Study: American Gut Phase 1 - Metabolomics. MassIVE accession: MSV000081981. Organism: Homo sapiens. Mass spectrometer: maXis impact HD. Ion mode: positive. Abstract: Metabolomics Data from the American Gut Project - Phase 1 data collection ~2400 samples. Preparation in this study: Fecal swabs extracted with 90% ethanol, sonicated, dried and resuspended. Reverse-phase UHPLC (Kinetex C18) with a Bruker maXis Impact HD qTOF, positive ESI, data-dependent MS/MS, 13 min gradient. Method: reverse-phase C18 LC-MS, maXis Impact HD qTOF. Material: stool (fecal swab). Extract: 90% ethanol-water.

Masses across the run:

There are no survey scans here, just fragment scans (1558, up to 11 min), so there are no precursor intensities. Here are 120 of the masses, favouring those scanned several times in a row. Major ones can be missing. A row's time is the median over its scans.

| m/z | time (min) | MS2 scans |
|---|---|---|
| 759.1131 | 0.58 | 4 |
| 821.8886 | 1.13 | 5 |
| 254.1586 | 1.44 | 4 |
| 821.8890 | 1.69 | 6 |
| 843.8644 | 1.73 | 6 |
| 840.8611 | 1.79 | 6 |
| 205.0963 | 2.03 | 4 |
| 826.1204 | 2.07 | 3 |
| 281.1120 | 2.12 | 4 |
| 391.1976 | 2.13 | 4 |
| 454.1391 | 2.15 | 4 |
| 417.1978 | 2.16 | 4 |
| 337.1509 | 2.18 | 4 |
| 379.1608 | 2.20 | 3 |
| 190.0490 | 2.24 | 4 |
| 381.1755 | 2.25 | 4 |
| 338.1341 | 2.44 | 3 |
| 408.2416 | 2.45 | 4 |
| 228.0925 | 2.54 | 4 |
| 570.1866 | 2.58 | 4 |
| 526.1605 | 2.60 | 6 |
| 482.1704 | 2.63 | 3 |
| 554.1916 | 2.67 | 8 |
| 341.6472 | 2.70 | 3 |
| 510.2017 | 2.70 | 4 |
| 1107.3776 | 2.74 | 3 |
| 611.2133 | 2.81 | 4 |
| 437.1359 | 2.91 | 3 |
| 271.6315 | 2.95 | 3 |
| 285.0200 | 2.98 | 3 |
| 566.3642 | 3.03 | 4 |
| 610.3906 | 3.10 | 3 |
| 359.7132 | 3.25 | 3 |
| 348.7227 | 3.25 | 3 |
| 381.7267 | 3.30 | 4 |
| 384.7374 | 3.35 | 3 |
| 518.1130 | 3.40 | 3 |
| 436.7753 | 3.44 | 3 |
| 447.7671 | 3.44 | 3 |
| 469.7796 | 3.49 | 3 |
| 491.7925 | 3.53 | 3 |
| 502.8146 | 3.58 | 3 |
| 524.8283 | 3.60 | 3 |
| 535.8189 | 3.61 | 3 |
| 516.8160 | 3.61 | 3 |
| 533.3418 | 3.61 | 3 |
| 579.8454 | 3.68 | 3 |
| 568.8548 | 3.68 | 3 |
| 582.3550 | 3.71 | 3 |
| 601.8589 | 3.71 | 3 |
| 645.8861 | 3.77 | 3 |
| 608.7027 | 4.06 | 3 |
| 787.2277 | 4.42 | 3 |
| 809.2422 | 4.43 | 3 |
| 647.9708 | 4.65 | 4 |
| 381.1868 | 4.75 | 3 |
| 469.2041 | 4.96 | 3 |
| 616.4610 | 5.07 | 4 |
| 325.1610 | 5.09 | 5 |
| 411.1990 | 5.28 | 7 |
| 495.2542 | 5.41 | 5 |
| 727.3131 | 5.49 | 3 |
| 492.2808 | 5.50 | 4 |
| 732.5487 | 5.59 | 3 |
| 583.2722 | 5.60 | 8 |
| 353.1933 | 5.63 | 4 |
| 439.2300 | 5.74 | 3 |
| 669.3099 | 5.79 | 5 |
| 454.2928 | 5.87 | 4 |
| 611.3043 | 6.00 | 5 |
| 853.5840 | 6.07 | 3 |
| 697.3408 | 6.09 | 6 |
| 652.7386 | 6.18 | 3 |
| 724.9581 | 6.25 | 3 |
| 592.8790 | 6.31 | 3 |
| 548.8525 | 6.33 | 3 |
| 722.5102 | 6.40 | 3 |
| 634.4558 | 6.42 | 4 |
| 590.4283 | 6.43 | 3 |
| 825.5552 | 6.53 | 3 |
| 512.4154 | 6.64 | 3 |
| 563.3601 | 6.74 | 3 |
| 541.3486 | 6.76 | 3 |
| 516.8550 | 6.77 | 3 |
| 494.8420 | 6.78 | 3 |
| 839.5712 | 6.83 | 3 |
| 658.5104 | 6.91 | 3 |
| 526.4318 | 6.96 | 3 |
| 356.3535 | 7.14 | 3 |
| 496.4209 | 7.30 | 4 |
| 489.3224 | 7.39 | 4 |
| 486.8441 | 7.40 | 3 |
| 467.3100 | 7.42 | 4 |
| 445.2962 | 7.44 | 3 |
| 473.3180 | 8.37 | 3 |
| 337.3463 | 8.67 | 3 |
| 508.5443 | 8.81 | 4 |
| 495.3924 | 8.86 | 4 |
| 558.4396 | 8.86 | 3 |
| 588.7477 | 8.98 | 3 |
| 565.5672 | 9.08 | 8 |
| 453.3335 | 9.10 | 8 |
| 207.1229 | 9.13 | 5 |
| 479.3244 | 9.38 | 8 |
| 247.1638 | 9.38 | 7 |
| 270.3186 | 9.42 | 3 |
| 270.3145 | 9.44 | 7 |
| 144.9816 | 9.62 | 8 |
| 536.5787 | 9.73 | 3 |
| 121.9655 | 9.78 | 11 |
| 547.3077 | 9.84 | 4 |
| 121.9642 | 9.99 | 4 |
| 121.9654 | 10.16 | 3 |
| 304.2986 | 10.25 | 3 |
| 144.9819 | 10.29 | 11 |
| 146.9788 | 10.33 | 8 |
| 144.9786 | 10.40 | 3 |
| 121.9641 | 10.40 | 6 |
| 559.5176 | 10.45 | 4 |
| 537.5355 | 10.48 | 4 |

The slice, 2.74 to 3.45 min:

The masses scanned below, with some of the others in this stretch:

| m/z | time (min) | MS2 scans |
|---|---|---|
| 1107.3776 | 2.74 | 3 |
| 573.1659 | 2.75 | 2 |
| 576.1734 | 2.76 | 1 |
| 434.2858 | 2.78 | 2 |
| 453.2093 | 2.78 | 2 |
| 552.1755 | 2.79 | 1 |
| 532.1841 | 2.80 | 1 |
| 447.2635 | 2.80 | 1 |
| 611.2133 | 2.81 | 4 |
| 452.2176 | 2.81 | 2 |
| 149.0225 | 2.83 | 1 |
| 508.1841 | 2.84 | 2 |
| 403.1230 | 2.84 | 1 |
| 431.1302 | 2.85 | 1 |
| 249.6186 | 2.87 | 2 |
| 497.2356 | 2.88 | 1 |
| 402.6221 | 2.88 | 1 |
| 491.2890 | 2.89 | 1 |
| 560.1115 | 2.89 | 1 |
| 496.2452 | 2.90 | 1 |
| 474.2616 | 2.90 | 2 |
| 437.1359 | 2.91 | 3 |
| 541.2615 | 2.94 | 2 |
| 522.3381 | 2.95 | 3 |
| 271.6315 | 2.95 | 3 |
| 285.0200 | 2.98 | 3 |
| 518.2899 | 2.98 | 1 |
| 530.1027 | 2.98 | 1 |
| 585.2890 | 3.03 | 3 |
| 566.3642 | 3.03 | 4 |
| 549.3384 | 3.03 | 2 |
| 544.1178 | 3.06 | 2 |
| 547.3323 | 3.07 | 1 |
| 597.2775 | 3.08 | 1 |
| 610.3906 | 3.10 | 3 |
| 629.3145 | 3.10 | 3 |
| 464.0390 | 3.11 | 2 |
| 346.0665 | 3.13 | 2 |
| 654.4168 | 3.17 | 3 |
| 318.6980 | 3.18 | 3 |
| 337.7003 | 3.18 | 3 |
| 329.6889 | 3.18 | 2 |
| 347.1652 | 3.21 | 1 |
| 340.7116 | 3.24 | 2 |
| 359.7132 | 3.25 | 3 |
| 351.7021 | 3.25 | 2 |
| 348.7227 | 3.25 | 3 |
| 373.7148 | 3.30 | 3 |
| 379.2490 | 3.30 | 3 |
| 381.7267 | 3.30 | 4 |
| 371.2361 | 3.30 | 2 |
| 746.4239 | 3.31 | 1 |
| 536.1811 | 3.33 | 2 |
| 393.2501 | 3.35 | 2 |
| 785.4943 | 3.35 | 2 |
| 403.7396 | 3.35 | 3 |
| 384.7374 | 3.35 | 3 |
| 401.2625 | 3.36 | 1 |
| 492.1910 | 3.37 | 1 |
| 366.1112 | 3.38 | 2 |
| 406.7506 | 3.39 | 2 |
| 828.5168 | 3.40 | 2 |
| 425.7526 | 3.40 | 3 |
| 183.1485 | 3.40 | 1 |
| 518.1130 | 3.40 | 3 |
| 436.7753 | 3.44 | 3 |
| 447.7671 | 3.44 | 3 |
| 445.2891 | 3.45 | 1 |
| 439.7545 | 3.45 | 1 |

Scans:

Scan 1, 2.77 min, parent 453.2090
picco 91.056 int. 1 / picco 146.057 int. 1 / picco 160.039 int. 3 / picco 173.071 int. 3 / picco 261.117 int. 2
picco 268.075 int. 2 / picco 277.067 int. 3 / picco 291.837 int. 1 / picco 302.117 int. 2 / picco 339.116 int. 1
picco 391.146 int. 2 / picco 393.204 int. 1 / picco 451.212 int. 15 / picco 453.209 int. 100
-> Best ion formula, uncertain: C24H31F2O6+. This scan alone may not settle the call.

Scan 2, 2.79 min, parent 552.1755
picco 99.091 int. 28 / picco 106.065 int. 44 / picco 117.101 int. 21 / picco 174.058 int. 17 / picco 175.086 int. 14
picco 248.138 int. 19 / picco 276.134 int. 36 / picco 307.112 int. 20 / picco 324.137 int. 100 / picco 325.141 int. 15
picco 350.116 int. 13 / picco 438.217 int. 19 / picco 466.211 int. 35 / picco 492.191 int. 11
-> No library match. Formula: undetermined. By mass alone: 117.101 C5H13N2O+, 106.065 C7H8N+, 99.091 C5H11N2+.

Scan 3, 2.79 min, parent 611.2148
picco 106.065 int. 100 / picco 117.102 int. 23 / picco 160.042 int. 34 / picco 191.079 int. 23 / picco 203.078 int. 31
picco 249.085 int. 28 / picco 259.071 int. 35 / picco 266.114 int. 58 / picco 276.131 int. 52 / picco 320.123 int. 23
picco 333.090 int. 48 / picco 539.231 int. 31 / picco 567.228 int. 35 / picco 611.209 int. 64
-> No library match. Formula: undetermined. By mass alone: 117.102 C5H13N2O+, 106.065 C7H8N+.

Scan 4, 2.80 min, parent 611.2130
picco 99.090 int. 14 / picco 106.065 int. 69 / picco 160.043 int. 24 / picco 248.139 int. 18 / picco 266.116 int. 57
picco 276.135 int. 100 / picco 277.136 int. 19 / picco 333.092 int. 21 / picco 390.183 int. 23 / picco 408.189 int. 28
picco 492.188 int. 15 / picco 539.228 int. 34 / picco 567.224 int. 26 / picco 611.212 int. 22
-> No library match. Formula: undetermined. Mass differences fit CO2 to 567.224. By mass alone: 106.065 C7H8N+.

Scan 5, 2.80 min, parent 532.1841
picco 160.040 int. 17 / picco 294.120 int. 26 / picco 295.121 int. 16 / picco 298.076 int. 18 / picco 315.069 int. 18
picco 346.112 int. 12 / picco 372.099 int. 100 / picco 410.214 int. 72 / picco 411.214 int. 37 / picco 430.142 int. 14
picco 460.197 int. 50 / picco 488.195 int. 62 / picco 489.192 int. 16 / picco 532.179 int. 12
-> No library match. Formula: undetermined. Mass differences fit CO2 to 488.195.

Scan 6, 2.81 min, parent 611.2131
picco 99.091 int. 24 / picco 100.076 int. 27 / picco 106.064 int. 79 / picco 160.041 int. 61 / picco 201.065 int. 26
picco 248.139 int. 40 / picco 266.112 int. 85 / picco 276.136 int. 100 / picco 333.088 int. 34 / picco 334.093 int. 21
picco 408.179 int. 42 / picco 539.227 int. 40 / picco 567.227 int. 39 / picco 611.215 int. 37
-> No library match. Formula: undetermined. By mass alone: 106.064 C7H8N+, 100.076 C5H10NO+, 99.091 C5H11N2+.

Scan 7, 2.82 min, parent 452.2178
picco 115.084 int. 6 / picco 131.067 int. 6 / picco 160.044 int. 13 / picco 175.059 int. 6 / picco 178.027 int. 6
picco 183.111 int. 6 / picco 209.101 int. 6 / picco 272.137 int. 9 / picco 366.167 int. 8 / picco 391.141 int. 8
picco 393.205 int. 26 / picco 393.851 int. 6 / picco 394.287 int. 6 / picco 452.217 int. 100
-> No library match. Formula: undetermined.

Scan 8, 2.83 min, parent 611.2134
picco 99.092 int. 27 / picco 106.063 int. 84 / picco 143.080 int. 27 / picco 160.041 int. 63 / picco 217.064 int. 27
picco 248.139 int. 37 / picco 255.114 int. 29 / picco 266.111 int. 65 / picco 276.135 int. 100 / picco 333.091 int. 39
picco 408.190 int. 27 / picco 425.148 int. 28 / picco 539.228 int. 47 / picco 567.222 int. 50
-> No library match. Formula: undetermined. Mass differences fit CO2 to 567.222. By mass alone: 99.092 C5H11N2+.

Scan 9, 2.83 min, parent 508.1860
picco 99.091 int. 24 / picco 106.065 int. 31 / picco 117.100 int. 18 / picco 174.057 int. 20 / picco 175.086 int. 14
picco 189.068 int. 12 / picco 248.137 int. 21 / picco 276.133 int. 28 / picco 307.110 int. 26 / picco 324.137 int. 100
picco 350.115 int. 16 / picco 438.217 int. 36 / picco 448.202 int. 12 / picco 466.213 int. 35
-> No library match. Formula: undetermined. By mass alone: 106.065 C7H8N+, 99.091 C5H11N2+.

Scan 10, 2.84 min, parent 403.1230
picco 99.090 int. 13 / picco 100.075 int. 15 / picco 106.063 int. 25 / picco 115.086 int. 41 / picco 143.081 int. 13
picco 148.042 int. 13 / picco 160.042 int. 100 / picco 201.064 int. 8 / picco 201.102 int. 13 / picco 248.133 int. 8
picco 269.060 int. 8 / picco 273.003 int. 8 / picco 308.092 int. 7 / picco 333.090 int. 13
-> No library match. Formula: undetermined. By mass alone: 143.081 C6H11N2O2+, 115.086 C5H11N2O+.

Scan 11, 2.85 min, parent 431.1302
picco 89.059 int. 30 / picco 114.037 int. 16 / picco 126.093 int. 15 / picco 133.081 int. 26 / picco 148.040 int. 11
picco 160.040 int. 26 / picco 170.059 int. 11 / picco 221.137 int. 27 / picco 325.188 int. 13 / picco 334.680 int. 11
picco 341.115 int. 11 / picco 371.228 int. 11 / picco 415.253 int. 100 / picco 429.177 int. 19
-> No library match. Formula: undetermined. By mass alone: 89.059 C4H9O2+. Possible markers: 89.059 (polyethylene glycol unit).

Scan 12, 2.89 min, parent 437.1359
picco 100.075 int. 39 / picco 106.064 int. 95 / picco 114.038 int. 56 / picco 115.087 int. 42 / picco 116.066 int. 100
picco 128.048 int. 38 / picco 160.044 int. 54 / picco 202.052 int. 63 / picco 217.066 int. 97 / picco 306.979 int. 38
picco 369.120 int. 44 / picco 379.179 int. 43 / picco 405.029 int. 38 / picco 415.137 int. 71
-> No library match. Formula: undetermined. By mass alone: 115.087 C5H11N2O+, 106.064 C7H8N+.

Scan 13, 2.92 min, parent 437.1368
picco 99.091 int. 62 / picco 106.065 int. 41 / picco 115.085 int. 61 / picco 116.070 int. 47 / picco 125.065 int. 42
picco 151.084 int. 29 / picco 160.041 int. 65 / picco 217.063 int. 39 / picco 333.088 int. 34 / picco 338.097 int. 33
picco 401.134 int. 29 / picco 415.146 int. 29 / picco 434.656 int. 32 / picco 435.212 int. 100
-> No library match. Formula: undetermined. By mass alone: 116.070 C5H10NO2+, 115.085 C5H11N2O+, 106.065 C7H8N+, 99.091 C5H11N2+.

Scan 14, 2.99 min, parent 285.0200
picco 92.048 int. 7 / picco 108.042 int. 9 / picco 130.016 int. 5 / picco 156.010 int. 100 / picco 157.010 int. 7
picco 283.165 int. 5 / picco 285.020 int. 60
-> [M+H]+ of C10H9ClN4O2S; best candidate, uncertain: Sulfachloropyridazine, Nc1ccc(S(=O)(=O)Nc2ccc(Cl)nn2)cc1. Class: Benzene and substituted derivatives. This scan alone may not settle the call.
Assigned peaks:
- 285.020 precursor
- 156.010 C4H4N4OS+•
- 130.016 C4H5ClN3+
Ranked candidates for C10H9ClN4O2S [M+H]+:
- Sulfachloropyridazine, Nc1ccc(S(=O)(=O)Nc2ccc(Cl)nn2)cc1 (0.53)
- Sulfaclozine, Nc1ccc(S(=O)(=O)Nc2cncc(Cl)n2)cc1 (0.27)
- sulfachlorpyrazine, Nc1ccc(S(=O)(=O)Nc2cnc(Cl)cn2)cc1 (0.05)
- something else (0.15)

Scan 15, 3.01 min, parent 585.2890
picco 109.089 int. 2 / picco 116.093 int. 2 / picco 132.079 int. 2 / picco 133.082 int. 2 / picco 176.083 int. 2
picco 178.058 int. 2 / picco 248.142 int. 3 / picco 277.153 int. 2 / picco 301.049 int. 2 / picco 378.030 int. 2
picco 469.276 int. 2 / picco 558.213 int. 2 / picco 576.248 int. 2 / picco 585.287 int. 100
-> Best ion formula, uncertain: C24H50KO13+. This scan alone may not settle the call.

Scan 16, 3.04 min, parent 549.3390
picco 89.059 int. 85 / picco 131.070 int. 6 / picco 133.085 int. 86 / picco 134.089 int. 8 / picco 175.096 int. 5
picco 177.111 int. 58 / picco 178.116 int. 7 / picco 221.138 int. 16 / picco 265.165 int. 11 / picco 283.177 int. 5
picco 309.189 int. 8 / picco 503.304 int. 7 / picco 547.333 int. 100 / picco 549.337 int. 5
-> Tentatively dodecaethylene glycol, OCCOCCOCCOCCOCCOCCOCCOCCOCCOCCOCCOCCO or a related isomer (C24H50O13, [M+H]+). What was isolated is the M+2 isotope of that ion.

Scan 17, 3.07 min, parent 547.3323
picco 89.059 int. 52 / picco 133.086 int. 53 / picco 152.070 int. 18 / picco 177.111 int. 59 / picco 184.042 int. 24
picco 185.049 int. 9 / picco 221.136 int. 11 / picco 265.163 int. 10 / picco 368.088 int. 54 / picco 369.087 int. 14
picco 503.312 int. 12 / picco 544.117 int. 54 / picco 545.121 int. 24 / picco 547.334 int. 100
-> [M+H]+ of C24H50O13; best candidate, uncertain: dodecaethylene glycol, OCCOCCOCCOCCOCCOCCOCCOCCOCCOCCOCCOCCO.

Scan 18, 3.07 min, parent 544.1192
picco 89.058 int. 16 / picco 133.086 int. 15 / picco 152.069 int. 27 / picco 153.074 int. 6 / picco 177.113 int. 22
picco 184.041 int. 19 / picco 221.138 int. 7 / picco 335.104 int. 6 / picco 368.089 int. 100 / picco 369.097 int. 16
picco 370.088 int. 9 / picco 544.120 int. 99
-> Tentatively COc1ccnc(CSc2nc3cc(OC(F)F)ccc3n2C2OC(C(=O)O)C(O)C(O)C2O)c1OC or a related isomer (C22H23F2N3O9S, [M+H]+).
Assigned peaks:
- 544.120 precursor
- 133.086 C6H13O3+
Ranked candidates for C22H23F2N3O9S [M+H]+:
- COc1ccnc(CSc2nc3cc(OC(F)F)ccc3n2C2OC(C(=O)O)C(O)C(O)C2O)c1OC (0.35)
- COc1ccnc(CSc2nc3ccc(OC(F)F)cc3n2C2OC(C(=O)O)C(O)C(O)C2O)c1OC (in silico) (0.05)
- something else (0.60)

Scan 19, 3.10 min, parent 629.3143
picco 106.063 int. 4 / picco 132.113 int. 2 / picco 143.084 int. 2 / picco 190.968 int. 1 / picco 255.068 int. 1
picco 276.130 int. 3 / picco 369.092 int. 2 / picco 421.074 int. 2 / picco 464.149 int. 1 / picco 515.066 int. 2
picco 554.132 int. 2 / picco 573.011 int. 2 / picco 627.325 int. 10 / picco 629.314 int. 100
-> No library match. Formula: undetermined. By mass alone: 132.113 C5H14N3O+.

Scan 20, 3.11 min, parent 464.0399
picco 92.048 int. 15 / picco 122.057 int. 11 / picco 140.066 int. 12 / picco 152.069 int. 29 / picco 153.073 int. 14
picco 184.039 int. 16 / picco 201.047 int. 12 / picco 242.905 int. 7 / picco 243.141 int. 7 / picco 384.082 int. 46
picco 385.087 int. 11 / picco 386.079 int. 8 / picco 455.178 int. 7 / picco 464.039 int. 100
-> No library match. Formula: undetermined. Mass differences fit SO3 to 384.082. By mass alone: 92.048 C6H6N+.

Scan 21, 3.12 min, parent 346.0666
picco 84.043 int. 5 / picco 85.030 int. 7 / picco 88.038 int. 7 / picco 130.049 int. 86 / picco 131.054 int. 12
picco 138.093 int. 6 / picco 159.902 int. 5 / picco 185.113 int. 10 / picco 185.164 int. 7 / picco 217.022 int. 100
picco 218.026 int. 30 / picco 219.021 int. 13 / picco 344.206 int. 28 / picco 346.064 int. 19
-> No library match. Formula: undetermined. By mass alone: 130.049 C5H8NO3+, 88.038 C3H6NO2+.

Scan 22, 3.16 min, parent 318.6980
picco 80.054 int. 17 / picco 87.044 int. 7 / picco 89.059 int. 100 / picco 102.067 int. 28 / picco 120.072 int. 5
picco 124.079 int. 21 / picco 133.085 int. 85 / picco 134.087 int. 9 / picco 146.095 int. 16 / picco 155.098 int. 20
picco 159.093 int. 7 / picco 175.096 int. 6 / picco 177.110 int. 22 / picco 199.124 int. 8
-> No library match. Formula: undetermined. By mass alone: 89.059 C4H9O2+, 87.044 C4H7O2+. Possible markers: 89.059 (polyethylene glycol unit).

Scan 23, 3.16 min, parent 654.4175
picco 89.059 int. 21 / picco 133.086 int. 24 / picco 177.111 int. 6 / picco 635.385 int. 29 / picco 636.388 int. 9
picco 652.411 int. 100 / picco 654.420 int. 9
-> Likely HO-PEG14-OH, OCCOCCOCCOCCOCCOCCOCCOCCOCCOCCOCCOCCOCCOCCO (C28H58O15, [M+NH4]+). What was isolated is the M+2 isotope of that ion.

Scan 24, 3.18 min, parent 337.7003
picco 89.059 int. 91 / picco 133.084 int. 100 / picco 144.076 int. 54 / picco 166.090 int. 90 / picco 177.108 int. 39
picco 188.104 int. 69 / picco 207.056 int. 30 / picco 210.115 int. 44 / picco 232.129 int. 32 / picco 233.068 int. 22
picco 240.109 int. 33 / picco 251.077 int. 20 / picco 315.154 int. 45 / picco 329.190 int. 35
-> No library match. Formula: undetermined. By mass alone: 89.059 C4H9O2+. Possible markers: 89.059 (polyethylene glycol unit).

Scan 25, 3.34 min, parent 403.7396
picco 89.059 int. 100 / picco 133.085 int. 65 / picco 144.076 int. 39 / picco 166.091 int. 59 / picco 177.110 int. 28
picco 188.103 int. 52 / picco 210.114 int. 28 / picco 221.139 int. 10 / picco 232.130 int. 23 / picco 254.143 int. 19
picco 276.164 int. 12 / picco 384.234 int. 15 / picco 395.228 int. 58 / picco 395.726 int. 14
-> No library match. Formula: undetermined. By mass alone: 89.059 C4H9O2+. Possible markers: 89.059 (polyethylene glycol unit).

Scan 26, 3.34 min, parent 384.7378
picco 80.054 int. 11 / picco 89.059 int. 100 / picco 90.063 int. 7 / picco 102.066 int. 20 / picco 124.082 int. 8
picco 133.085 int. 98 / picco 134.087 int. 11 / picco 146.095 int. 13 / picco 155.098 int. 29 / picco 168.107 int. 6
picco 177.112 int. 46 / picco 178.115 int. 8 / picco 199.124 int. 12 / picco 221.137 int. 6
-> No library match. Formula: undetermined. By mass alone: 102.066 C3H8N3O+, 89.059 C4H9O2+. Possible markers: 89.059 (polyethylene glycol unit).

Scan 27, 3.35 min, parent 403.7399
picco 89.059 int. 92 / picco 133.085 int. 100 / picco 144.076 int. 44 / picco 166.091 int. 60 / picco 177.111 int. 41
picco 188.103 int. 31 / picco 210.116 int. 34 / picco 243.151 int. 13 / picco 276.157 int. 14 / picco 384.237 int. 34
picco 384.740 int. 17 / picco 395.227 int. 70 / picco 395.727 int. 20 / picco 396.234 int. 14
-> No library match. Formula: undetermined. By mass alone: 144.076 C5H10N3O2+, 89.059 C4H9O2+. Possible markers: 89.059 (polyethylene glycol unit).

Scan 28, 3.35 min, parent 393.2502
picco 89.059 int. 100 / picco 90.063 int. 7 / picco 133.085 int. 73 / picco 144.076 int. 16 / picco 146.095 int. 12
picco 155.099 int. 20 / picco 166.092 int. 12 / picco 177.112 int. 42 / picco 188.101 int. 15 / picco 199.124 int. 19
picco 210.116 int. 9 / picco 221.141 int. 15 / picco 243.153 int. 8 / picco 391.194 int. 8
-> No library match. Formula: undetermined. By mass alone: 144.076 C5H10N3O2+, 89.059 C4H9O2+. Possible markers: 89.059 (polyethylene glycol unit).

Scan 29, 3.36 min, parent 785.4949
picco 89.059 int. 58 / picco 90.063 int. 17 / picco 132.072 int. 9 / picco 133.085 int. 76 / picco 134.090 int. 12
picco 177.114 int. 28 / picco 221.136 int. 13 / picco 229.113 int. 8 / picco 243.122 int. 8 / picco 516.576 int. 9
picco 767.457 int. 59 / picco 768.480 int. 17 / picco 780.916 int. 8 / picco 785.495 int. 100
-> Best ion formula, uncertain: C34H74NO18+. What was isolated is the M+1 isotope of that ion.

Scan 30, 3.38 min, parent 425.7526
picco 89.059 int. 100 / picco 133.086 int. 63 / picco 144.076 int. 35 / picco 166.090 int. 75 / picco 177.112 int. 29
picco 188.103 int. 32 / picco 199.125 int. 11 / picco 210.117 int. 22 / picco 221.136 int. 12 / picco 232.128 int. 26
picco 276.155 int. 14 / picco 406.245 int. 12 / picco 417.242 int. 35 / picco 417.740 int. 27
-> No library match. Formula: undetermined. By mass alone: 144.076 C5H10N3O2+, 89.059 C4H9O2+. Possible markers: 89.059 (polyethylene glycol unit).

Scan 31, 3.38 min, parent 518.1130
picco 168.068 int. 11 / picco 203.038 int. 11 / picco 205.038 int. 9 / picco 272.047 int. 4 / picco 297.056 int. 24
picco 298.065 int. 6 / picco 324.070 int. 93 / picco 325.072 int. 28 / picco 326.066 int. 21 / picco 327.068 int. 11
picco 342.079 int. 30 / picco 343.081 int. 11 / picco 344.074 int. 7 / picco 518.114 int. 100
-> Tentatively 1-hydroxymidazolam beta-glucuronide, O=C(O)C1OC(OCc2ncc3n2-c2ccc(Cl)cc2C(c2ccccc2F)=NC3)C(O)C(O)C1O or a related isomer (C24H21ClFN3O7, [M+H]+). Class: Benzodiazepines.
Assigned peaks:
- 518.114 precursor
- 344.074 C17H14NO7+
- 324.070 C18H12ClFN3+
- 297.056 C17H10FO4+
- 168.068 C11H8N2+•

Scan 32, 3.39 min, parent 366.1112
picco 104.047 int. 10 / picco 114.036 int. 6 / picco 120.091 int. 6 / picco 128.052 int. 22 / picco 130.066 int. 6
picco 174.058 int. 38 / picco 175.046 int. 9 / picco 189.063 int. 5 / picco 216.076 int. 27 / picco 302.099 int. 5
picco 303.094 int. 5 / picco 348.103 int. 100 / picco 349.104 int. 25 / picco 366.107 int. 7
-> Best ion formula, uncertain: C16H20N3O5S+.
Assigned peaks:
- 366.107 precursor
- 348.103 C16H18N3O4S+ (H2O lost)
- 216.076 C11H10N3O2+
- 174.058 C7H12NO2S+
- 128.052 C6H10NS+

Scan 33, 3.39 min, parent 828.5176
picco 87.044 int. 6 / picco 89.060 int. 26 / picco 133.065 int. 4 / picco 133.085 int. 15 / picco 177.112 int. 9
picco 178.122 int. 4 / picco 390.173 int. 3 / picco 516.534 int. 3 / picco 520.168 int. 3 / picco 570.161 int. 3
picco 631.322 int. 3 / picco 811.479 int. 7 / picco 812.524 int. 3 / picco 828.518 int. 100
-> Likely OCCOCCOCCOCCOCCOCCOCCOCCOCCOCCOCCOCCOCCOCCOCCOCCOCCOCCO (C36H74O19, [M+NH4]+).
Assigned peaks:
- 828.518 precursor
- 390.173 C17H28NO9+
- 178.122 C11H16NO+
- 133.085 C6H13O3+ (piece *CCOCCOCCO)
- 133.065 C9H9O+
- 89.060 C4H9O2+ (piece *CCOCCO)
- 87.044 C4H7O2+
Ranked candidates for C36H74O19 [M+NH4]+:
- OCCOCCOCCOCCOCCOCCOCCOCCOCCOCCOCCOCCOCCOCCOCCOCCOCCOCCO (0.71)
- something else (0.29)

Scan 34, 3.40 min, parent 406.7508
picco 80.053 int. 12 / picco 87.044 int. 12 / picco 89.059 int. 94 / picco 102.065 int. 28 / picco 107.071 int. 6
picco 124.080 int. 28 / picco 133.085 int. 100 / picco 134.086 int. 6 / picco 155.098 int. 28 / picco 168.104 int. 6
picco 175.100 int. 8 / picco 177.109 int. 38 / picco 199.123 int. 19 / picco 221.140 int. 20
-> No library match. Formula: undetermined. By mass alone: 102.065 C3H8N3O+, 89.059 C4H9O2+, 87.044 C4H7O2+. Possible markers: 89.059 (polyethylene glycol unit).

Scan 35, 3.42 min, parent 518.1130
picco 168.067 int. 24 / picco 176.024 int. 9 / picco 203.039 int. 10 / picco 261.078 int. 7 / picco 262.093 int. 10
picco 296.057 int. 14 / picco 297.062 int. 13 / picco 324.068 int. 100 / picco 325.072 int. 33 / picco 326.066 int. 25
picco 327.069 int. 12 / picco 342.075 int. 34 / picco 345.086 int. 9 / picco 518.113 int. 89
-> Tentatively 1-hydroxymidazolam beta-glucuronide, O=C(O)C1OC(OCc2ncc3n2-c2ccc(Cl)cc2C(c2ccccc2F)=NC3)C(O)C(O)C1O or a related isomer (C24H21ClFN3O7, [M+H]+). Class: Benzodiazepines.
Assigned peaks:
- 518.113 precursor
- 324.068 C18H12ClFN3+
- 262.093 C10H16NO7+
- 203.039 C8H9ClFN2O+
- 168.067 C5H11FNO4+

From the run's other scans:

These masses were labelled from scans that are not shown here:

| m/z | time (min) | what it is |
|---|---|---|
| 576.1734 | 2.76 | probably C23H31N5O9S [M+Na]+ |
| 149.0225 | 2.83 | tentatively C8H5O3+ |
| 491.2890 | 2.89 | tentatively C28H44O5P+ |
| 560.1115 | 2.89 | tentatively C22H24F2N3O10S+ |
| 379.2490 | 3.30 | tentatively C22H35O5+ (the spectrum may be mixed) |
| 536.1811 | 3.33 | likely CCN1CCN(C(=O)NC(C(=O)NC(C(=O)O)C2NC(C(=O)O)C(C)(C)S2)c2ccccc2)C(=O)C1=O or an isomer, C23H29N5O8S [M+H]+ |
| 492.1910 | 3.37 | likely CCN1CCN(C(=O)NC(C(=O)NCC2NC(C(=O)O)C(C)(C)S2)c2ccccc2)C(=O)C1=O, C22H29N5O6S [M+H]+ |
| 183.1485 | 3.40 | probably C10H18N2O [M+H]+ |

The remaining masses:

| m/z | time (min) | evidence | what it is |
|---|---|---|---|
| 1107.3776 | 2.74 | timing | probably [2M+H]+ of the molecule that gives 576.1734 (C23H31N5O9S) |
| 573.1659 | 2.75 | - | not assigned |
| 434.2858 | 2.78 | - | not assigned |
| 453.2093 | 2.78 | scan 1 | tentatively C24H31F2O6+, in a PEG-type series, so probably a contaminant |
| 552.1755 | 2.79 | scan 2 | not assigned |
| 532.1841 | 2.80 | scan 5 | not assigned |
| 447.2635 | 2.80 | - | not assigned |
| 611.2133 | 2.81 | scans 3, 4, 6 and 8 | not assigned |
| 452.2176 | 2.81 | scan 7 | not assigned |
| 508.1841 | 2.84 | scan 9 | not assigned |
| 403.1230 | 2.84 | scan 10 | not assigned |
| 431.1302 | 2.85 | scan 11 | not assigned |
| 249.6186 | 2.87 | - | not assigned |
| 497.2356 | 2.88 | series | probably a PEG-type polymer or detergent, in a series 44.026 Da apart in neutral mass |
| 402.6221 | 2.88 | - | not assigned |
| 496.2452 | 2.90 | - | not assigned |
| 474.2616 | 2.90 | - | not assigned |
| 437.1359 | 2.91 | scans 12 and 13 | not assigned |
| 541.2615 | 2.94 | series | probably a PEG-type polymer or detergent, in a series 44.026 Da apart in neutral mass |
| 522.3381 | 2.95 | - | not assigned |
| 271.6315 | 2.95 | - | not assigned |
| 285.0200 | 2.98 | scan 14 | tentatively Sulfachloropyridazine, C10H9ClN4O2S [M+H]+, often an added standard |
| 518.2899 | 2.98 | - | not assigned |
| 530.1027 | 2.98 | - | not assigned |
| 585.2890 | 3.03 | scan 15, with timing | probably [M+K]+ of the molecule that gives 547.3323 (tentatively dodecaethylene glycol), usually a lab contaminant |
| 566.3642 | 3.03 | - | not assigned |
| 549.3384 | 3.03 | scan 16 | perhaps an isotope peak of C24H51O13+ |
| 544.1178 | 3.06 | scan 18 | tentatively COc1ccnc(CSc2nc3cc(OC(F)F)ccc3n2C2OC(C(=O)O)C(O)C(O)C2O)c1OC or an isomer, C22H23F2N3O9S [M+H]+ |
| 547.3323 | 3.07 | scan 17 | tentatively dodecaethylene glycol, C24H50O13 [M+H]+, usually a lab contaminant |
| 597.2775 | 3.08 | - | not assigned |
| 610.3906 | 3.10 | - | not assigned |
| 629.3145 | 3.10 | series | probably a PEG-type polymer or detergent, in a series 44.026 Da apart in neutral mass |
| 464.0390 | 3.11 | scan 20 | not assigned |
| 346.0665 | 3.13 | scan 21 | not assigned |
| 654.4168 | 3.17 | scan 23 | perhaps an isotope peak of C28H62NO15+ |
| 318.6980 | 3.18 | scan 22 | not assigned |
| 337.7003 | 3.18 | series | probably a PEG-type polymer or detergent, in a series 44.026 Da apart in neutral mass |
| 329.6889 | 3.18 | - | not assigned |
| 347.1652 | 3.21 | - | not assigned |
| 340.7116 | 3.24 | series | probably a PEG-type polymer or detergent, in a series 44.026 Da apart in neutral mass |
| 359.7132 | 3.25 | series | probably a PEG-type polymer or detergent, in a series 44.026 Da apart in neutral mass |
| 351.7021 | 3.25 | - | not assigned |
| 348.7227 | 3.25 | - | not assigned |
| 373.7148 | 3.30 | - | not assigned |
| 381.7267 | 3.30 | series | probably a PEG-type polymer or detergent, in a series 44.026 Da apart in neutral mass |
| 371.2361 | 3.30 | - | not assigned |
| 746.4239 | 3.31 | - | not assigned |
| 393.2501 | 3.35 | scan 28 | not assigned |
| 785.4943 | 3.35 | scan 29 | perhaps an isotope peak of C34H74NO18+ |
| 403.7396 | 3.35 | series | probably a PEG-type polymer or detergent, in a series 44.026 Da apart in neutral mass |
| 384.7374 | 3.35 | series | probably a PEG-type polymer or detergent, in a series 44.026 Da apart in neutral mass |
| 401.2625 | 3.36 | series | probably a PEG-type polymer or detergent, in a series 44.026 Da apart in neutral mass |
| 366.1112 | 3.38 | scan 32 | tentatively C16H20N3O5S+ |
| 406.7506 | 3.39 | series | probably a PEG-type polymer or detergent, in a series 44.026 Da apart in neutral mass |
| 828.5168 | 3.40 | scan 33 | likely OCCOCCOCCOCCOCCOCCOCCOCCOCCOCCOCCOCCOCCOCCOCCOCCOCCOCCO, C36H74O19 [M+NH4]+, usually a lab contaminant |
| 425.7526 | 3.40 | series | probably a PEG-type polymer or detergent, in a series 44.026 Da apart in neutral mass |
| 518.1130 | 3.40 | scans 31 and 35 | tentatively 1-hydroxymidazolam beta-glucuronide or an isomer, C24H21ClFN3O7 [M+H]+ |
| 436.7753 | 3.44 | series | probably a PEG-type polymer or detergent, in a series 44.026 Da apart in neutral mass |
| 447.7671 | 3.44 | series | probably a PEG-type polymer or detergent, in a series 44.026 Da apart in neutral mass |
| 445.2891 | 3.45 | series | probably a PEG-type polymer or detergent, in a series 44.026 Da apart in neutral mass |
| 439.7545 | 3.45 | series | probably a PEG-type polymer or detergent, in a series 44.026 Da apart in neutral mass |

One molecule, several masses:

- At 2.76 min, 2 masses probably come from one molecule, C23H31N5O9S: 576.1734 [M+Na]+ and 1107.3776 [2M+H]+.
- At 3.07 min, 2 masses probably come from one molecule, tentatively dodecaethylene glycol (C24H50O13), usually a lab contaminant: 547.3323 [M+H]+ and 585.2890 [M+K]+.